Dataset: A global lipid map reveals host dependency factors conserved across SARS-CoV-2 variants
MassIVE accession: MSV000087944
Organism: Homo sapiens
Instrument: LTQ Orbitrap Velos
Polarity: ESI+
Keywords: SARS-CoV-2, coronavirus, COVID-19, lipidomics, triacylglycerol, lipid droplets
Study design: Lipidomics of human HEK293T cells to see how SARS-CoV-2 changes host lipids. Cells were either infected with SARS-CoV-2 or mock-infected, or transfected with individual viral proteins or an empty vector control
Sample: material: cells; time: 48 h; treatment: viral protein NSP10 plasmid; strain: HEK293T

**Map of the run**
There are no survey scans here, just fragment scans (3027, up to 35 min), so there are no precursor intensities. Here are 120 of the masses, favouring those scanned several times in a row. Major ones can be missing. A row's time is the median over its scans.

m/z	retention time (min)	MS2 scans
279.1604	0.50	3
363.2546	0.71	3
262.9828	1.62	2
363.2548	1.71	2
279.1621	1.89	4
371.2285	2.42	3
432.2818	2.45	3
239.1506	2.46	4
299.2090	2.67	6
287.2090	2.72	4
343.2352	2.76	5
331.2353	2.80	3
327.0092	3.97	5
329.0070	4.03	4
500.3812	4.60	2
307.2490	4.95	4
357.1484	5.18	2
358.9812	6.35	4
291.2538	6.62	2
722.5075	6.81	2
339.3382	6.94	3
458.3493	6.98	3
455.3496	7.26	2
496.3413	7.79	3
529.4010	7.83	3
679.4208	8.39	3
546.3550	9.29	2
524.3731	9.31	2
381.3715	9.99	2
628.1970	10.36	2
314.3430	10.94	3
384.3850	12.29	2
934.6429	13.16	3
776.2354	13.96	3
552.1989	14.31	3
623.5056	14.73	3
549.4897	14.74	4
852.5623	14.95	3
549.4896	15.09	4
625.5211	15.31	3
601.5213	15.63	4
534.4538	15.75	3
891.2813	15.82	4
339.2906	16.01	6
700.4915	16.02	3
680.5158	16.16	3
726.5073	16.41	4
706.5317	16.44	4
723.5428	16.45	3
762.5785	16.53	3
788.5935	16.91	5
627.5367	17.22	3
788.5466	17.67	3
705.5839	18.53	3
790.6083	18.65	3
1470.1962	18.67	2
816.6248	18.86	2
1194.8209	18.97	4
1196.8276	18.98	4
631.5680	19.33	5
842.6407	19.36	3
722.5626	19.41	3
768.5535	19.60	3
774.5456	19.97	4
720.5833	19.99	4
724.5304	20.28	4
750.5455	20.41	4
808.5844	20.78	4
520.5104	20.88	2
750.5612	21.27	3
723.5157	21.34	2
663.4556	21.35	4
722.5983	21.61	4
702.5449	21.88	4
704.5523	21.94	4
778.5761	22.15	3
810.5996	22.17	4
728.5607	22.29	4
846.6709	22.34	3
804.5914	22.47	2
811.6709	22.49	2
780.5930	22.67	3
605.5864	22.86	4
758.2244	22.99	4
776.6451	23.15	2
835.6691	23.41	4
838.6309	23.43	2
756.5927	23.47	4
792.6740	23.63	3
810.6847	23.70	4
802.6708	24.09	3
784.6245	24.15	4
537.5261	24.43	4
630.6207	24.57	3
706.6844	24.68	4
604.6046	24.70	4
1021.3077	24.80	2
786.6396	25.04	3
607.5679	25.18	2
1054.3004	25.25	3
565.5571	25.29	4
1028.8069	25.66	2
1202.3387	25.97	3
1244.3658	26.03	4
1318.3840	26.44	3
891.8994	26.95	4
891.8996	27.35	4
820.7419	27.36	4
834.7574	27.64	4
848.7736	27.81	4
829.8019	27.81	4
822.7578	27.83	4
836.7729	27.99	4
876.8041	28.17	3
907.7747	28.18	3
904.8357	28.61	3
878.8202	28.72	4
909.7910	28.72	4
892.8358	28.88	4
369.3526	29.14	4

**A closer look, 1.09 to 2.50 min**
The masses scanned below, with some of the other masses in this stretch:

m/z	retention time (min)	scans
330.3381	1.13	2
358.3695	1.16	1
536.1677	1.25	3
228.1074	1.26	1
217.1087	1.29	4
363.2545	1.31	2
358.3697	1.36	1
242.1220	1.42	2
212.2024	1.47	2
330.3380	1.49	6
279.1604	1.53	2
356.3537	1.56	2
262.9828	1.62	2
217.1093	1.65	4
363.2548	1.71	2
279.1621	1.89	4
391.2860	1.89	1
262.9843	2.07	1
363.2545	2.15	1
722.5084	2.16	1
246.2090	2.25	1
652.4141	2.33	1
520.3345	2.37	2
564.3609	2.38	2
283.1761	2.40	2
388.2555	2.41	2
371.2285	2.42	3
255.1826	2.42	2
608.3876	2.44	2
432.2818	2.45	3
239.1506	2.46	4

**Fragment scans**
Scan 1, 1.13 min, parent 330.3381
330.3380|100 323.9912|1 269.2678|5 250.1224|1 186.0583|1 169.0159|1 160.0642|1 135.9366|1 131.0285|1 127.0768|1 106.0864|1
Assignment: Ion formula probably C20H44NO2+.

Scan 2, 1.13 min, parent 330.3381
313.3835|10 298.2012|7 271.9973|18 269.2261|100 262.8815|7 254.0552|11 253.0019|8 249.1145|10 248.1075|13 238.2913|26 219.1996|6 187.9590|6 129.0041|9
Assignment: Ion formula probably C20H44NO2+. Much of the strong signal is not assigned to this ion.

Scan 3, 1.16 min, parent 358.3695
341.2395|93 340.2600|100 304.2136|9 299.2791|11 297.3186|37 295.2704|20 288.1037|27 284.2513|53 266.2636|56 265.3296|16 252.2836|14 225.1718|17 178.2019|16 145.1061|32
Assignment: Ion formula probably C22H48NO2+. Much of the strong signal is not assigned to this ion.

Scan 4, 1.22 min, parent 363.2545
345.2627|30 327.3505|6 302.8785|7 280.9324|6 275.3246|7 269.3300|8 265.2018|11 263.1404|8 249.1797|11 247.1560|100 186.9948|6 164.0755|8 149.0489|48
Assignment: Ion formula probably C22H35O4+. A better scan would help confirm this. Much of the strong signal is not assigned to this ion.

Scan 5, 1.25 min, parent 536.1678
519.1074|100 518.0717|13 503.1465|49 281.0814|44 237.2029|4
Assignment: Reads as siloxane background ion. A better scan would help confirm this.

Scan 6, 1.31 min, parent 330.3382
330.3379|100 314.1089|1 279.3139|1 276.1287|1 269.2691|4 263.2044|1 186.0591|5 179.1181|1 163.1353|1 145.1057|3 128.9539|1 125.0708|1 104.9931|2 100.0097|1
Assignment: Ion formula probably C20H44NO2+. A better scan would help confirm this.

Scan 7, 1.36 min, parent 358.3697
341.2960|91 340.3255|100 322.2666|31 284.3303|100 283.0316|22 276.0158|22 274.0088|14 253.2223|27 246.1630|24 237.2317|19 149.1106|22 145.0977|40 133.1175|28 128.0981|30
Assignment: Ion formula C22H48NO2+; adduct and structure open. A better scan would help confirm this. Much of the strong signal is not assigned to this ion.

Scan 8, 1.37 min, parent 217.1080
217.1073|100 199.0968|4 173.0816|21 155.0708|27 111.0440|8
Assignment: Ion formula probably C10H17O5+. This spectrum alone may not be enough to confirm it.
Peak assignments:
217.1073 = precursor
199.0968 = C10H15O4+ (loss of H2O)
173.0816 = C8H13O4+ (loss of C2H4O)
155.0708 = C8H11O3+ (loss of C2H6O2)
111.0440 = C6H7O2+
Ranked candidates:
bis(2-hydroxyethyl) hexanedioate, O=C(CCCCC(=O)OCCO)OCCO as [M+H-H2O]+: 0.09
Lactone G (AA-DEG), O=C1CCCCC(=O)OCCOCCO1 as [M+H]+: 0.09
6-[2-(2-hydroxyethoxy)ethoxy]-6-oxohexanoic acid, O=C(O)CCCCC(=O)OCCOCCO as [M+H-H2O]+: 0.06
not listed: 0.76

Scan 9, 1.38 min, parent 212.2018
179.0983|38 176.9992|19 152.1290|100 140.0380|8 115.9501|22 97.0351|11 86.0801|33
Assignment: Ion formula probably C13H26NO+. Much of the strong signal is not assigned to this ion.

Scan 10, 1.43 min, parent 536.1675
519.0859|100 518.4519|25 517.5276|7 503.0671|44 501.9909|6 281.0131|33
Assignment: Reads as siloxane background ion. A better scan would help confirm this.

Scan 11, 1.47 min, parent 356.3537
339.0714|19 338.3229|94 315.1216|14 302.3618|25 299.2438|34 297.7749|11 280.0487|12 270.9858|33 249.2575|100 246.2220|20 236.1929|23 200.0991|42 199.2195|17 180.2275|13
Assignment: Ion formula probably C22H46NO2+. Much of the strong signal is not assigned to this ion.

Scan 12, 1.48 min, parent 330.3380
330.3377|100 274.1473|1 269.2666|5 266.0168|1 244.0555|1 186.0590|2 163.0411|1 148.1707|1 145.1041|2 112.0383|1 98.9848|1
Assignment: Ion formula probably C20H44NO2+.

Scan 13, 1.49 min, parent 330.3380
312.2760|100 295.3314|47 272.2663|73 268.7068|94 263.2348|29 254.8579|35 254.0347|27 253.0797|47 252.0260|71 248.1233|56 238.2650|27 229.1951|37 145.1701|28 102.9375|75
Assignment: Ion formula probably C20H44NO2+. Much of the strong signal is not assigned to this ion.

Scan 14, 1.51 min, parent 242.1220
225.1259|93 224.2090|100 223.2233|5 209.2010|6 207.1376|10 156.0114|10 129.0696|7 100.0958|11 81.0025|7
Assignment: Ion formula probably C12H20NO2S+. A better scan would help confirm this. Much of the strong signal is not assigned to this ion.

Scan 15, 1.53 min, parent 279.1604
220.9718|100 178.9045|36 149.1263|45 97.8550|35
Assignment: Ion formula probably C16H23O4+. A better scan would help confirm this.

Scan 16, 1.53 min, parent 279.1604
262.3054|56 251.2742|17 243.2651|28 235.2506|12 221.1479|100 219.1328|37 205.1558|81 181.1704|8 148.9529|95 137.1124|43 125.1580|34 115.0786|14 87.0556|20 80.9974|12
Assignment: Ion formula probably C16H23O4+. A better scan would help confirm this. Much of the strong signal is not assigned to this ion.

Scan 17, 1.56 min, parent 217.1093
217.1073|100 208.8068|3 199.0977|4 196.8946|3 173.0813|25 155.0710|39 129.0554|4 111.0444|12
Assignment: Precursor loses H2O to 199.0977. Low-mass fragments fit 155.0710 C8H11O3+, 129.0554 C6H9O3+, 111.0444 C6H7O2+.

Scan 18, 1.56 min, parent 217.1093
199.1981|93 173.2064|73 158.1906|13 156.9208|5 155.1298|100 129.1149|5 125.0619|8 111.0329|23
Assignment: Low-mass fragments fit 155.1298 C7H15N4+.

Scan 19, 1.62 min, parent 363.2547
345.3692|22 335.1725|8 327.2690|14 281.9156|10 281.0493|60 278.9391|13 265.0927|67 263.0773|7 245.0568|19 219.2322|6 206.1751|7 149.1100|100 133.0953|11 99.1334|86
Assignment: Ion formula C22H35O4+; adduct and structure open. A better scan would help confirm this. Much of the strong signal is not assigned to this ion.

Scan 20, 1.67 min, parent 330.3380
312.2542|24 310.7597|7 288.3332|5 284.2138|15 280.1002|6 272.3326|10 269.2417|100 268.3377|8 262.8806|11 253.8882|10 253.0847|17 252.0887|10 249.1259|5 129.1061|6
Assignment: Ion formula probably C20H44NO2+. Much of the strong signal is not assigned to this ion.

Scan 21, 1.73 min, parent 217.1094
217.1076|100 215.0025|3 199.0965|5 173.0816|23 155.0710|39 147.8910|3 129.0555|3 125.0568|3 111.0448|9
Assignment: Low-mass fragments fit 173.0816 C8H13O4+, 155.0710 C8H11O3+, 129.0555 C6H9O3+, 111.0448 C6H7O2+.

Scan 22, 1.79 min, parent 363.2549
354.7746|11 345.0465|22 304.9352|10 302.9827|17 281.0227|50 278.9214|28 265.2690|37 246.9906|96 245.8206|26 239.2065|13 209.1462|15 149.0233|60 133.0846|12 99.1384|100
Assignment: Ion formula C22H35O4+; adduct and structure open. A better scan would help confirm this. Much of the strong signal is not assigned to this ion.

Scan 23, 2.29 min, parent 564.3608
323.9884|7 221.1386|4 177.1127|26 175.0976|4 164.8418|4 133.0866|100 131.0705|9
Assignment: [M+NH4]+ of C24H50O13, probably dodecaethylene glycol, OCCOCCOCCOCCOCCOCCOCCOCCOCCOCCOCCOCCO. Likely class: Organooxygen compounds.
Peak assignments:
221.1386 = C10H21O5+ (piece *CCOCCOCCOCCOCCO)
177.1127 = C8H17O4+ (piece *CCOCCOCCOCCO)
175.0976 = C8H15O4+
133.0866 = C6H13O3+ (piece *CCOCCOCCO)
131.0705 = C6H11O3+
Ranked candidates for C24H50O13 [M+NH4]+:
dodecaethylene glycol, OCCOCCOCCOCCOCCOCCOCCOCCOCCOCCOCCOCCO: 0.89
not listed: 0.11

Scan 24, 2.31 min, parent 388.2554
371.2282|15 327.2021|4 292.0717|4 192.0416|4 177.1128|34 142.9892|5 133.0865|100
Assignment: [M+NH4]+ of C16H34O9, probably Octaethylene glycol, OCCOCCOCCOCCOCCOCCOCCOCCO. Likely class: Organooxygen compounds.
Peak assignments:
371.2282 = C16H35O9+ (loss of NH3)
327.2021 = C14H31O8+ (piece *OCCOCCOCCOCCOCCOCCOCCO)
177.1128 = C8H17O4+ (piece *CCOCCOCCOCCO)
133.0865 = C6H13O3+ (piece *CCOCCOCCO)
Ranked candidates for C16H34O9 [M+NH4]+:
Octaethylene glycol, OCCOCCOCCOCCOCCOCCOCCOCCO: 0.89
not listed: 0.11

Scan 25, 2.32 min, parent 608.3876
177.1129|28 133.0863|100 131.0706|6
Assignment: [M+NH4]+ of C26H54O14, probably HO-PEG13-OH, OCCOCCOCCOCCOCCOCCOCCOCCOCCOCCOCCOCCOCCO. A better scan would help confirm this.
Peak assignments:
177.1129 = C8H17O4+ (piece *CCOCCOCCOCCO)
133.0863 = C6H13O3+ (piece *CCOCCOCCO)
131.0706 = C6H11O3+
Ranked candidates for C26H54O14 [M+NH4]+:
HO-PEG13-OH, OCCOCCOCCOCCOCCOCCOCCOCCOCCOCCOCCOCCOCCO: 0.73
not listed: 0.27

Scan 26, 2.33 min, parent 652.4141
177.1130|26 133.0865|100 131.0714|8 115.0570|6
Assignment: [M+NH4]+ of C28H58O15, probably HO-PEG14-OH, OCCOCCOCCOCCOCCOCCOCCOCCOCCOCCOCCOCCOCCOCCO. Likely class: Organooxygen compounds.
Peak assignments:
177.1130 = C8H17O4+ (piece *CCOCCOCCOCCO)
133.0865 = C6H13O3+ (piece *CCOCCOCCO)
131.0714 = C6H11O3+
Ranked candidates for C28H58O15 [M+NH4]+:
HO-PEG14-OH, OCCOCCOCCOCCOCCOCCOCCOCCOCCOCCOCCOCCOCCOCCO: 0.79
not listed: 0.21

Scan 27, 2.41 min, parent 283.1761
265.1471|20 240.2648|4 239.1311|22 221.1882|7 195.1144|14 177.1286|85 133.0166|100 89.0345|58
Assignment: Ion formula C12H27O7+; adduct and structure open. A better scan would help confirm this. Much of the strong signal is not assigned to this ion.

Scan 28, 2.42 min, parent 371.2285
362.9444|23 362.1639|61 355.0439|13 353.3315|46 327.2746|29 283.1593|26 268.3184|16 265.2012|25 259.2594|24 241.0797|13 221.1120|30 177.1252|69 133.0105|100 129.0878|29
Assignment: Appears at about the same time as scan 24, and the two masses fit one molecule, C16H34O9, as [M+NH4]+ there and [M+H]+ here. So this ion is probably C16H35O9+.

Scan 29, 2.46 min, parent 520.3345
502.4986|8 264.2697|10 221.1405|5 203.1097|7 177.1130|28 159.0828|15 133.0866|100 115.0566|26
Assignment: [M+NH4]+ of C22H46O12, probably undecaethylene glycol, OCCOCCOCCOCCOCCOCCOCCOCCOCCOCCOCCO. Likely class: Organooxygen compounds.
Peak assignments:
264.2697 = C18H34N+
177.1130 = C8H17O4+ (piece *CCOCCOCCOCCO)
133.0866 = C6H13O3+ (piece *CCOCCOCCO)
Ranked candidates for C22H46O12 [M+NH4]+:
undecaethylene glycol, OCCOCCOCCOCCOCCOCCOCCOCCOCCOCCOCCO: 0.80
not listed: 0.20

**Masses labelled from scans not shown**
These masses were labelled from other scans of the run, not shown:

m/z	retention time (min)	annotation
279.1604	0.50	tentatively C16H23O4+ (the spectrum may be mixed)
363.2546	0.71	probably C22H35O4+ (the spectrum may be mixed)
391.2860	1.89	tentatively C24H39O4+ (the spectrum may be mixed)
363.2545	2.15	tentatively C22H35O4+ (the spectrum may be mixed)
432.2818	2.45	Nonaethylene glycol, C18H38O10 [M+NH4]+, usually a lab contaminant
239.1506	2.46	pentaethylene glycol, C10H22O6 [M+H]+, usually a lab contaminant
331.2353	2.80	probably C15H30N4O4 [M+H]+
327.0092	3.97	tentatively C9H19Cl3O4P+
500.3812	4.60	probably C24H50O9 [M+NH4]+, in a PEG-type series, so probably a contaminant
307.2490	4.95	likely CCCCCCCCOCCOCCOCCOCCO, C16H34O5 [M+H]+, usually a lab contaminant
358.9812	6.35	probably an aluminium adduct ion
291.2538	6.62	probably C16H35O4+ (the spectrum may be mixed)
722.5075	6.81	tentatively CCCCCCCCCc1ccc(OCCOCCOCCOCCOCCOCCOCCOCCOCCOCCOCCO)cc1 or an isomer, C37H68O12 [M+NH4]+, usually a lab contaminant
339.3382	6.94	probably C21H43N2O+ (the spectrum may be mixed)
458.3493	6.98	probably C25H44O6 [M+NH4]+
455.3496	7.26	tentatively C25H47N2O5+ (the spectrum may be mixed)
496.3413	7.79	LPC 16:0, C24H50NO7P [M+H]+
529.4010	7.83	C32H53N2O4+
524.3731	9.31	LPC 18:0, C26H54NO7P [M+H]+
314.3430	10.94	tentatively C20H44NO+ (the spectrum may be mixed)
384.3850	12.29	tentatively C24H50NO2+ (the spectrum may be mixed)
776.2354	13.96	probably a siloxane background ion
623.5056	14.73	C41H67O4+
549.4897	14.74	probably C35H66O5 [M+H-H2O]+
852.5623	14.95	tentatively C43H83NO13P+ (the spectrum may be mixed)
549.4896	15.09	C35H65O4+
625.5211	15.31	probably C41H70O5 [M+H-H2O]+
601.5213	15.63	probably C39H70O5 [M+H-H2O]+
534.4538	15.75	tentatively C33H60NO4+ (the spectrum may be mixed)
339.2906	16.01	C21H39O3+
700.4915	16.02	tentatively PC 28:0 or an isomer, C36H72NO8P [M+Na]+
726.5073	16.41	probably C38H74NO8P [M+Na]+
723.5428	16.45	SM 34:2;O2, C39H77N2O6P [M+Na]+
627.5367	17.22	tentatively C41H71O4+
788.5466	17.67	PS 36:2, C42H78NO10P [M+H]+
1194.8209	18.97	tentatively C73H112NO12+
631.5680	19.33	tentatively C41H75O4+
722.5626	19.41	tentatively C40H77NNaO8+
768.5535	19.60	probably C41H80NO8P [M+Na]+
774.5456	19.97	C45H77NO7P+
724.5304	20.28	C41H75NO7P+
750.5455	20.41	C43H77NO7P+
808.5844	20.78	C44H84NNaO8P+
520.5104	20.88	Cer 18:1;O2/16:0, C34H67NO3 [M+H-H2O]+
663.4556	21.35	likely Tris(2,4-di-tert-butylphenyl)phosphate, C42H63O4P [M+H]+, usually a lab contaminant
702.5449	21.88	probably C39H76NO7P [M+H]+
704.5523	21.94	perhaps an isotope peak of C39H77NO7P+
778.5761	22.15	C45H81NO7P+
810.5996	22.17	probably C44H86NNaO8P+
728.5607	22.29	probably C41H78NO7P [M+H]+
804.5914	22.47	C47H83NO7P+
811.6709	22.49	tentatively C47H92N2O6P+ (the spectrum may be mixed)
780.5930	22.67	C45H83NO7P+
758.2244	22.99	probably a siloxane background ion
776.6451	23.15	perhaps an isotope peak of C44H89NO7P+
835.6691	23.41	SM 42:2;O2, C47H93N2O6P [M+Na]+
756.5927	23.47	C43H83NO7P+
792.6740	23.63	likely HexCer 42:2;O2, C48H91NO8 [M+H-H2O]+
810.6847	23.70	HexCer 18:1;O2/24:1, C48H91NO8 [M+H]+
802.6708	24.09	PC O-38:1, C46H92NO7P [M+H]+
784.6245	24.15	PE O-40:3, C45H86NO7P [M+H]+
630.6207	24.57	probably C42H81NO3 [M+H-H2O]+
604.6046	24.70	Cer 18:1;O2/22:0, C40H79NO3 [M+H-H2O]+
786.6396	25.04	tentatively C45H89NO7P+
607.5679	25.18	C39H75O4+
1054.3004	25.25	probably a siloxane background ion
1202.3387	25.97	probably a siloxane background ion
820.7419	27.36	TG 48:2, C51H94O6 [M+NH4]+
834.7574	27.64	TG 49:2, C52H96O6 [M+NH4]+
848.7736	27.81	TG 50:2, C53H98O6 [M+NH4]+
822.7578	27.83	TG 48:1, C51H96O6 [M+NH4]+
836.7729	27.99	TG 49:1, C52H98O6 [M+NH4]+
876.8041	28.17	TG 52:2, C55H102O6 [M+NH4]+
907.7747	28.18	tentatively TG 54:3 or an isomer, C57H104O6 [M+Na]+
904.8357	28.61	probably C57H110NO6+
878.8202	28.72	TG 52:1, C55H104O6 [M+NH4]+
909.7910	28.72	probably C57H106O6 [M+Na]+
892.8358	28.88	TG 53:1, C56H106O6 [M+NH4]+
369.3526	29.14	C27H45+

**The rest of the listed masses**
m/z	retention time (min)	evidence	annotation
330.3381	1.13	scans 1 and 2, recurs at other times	tentatively C20H44NO2+ (perhaps background, or a peak's tail)
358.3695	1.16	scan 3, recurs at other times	tentatively C22H48NO2+ (the spectrum may be mixed) (perhaps background, or a peak's tail)
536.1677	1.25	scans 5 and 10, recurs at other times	probably a siloxane background ion (perhaps background, or a peak's tail)
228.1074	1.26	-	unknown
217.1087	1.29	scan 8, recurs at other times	tentatively C10H17O5+ (perhaps background, or a peak's tail)
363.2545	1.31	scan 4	tentatively C22H35O4+ (the spectrum may be mixed)
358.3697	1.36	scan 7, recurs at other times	probably C22H48NO2+ (the spectrum may be mixed) (perhaps background, or a peak's tail)
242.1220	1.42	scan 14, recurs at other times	tentatively C12H20NO2S+ (the spectrum may be mixed) (perhaps background, or a peak's tail)
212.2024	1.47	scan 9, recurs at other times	tentatively C13H26NO+ (the spectrum may be mixed) (perhaps background, or a peak's tail)
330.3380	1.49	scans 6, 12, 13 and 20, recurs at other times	tentatively C20H44NO2+ (perhaps background, or a peak's tail)
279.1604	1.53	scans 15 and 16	tentatively C16H23O4+
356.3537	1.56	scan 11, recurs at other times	tentatively C22H46NO2+ (the spectrum may be mixed) (perhaps background, or a peak's tail)
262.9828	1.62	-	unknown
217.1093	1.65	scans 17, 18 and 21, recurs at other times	unknown (perhaps background, or a peak's tail)
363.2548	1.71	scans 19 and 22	probably C22H35O4+ (the spectrum may be mixed)
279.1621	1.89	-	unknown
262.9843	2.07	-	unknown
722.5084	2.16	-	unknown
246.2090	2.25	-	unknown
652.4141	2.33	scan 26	likely HO-PEG14-OH, C28H58O15 [M+NH4]+, usually a lab contaminant
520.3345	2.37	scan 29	likely undecaethylene glycol, C22H46O12 [M+NH4]+, usually a lab contaminant
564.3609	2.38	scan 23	likely dodecaethylene glycol, C24H50O13 [M+NH4]+, usually a lab contaminant
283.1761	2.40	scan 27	probably C12H27O7+ (the spectrum may be mixed)
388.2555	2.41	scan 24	likely Octaethylene glycol, C16H34O9 [M+NH4]+, usually a lab contaminant
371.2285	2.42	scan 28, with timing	probably [M+H]+ of the molecule that gives 388.2555 (likely Octaethylene glycol), usually a lab contaminant
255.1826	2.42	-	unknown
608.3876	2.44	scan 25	likely HO-PEG13-OH, C26H54O14 [M+NH4]+, usually a lab contaminant
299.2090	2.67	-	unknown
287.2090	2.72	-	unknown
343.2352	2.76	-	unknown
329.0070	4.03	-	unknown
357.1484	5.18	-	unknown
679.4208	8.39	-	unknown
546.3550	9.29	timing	probably [M+Na]+ of the molecule that gives 524.3731 (LPC 18:0)
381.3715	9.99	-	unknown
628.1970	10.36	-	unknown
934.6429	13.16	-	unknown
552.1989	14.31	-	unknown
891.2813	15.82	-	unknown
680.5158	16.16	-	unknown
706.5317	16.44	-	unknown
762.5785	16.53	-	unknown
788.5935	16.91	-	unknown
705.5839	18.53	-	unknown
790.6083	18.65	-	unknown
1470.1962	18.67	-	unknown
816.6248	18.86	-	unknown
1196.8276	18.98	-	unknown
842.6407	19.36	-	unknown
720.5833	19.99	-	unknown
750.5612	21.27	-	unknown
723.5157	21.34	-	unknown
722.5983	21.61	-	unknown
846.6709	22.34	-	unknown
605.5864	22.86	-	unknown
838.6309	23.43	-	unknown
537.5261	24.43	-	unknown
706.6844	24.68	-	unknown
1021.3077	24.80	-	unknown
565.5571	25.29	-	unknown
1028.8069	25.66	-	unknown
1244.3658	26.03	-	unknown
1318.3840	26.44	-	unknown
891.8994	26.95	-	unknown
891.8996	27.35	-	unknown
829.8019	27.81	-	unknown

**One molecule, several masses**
- At 2.41 min, 2 masses probably come from one molecule, likely Octaethylene glycol (C16H34O9), usually a lab contaminant: 388.2555 [M+NH4]+ and 371.2285 [M+H]+.
- At 9.31 min, 2 masses probably come from one molecule, LPC 18:0 (C26H54NO7P): 524.3731 [M+H]+ and 546.3550 [M+Na]+.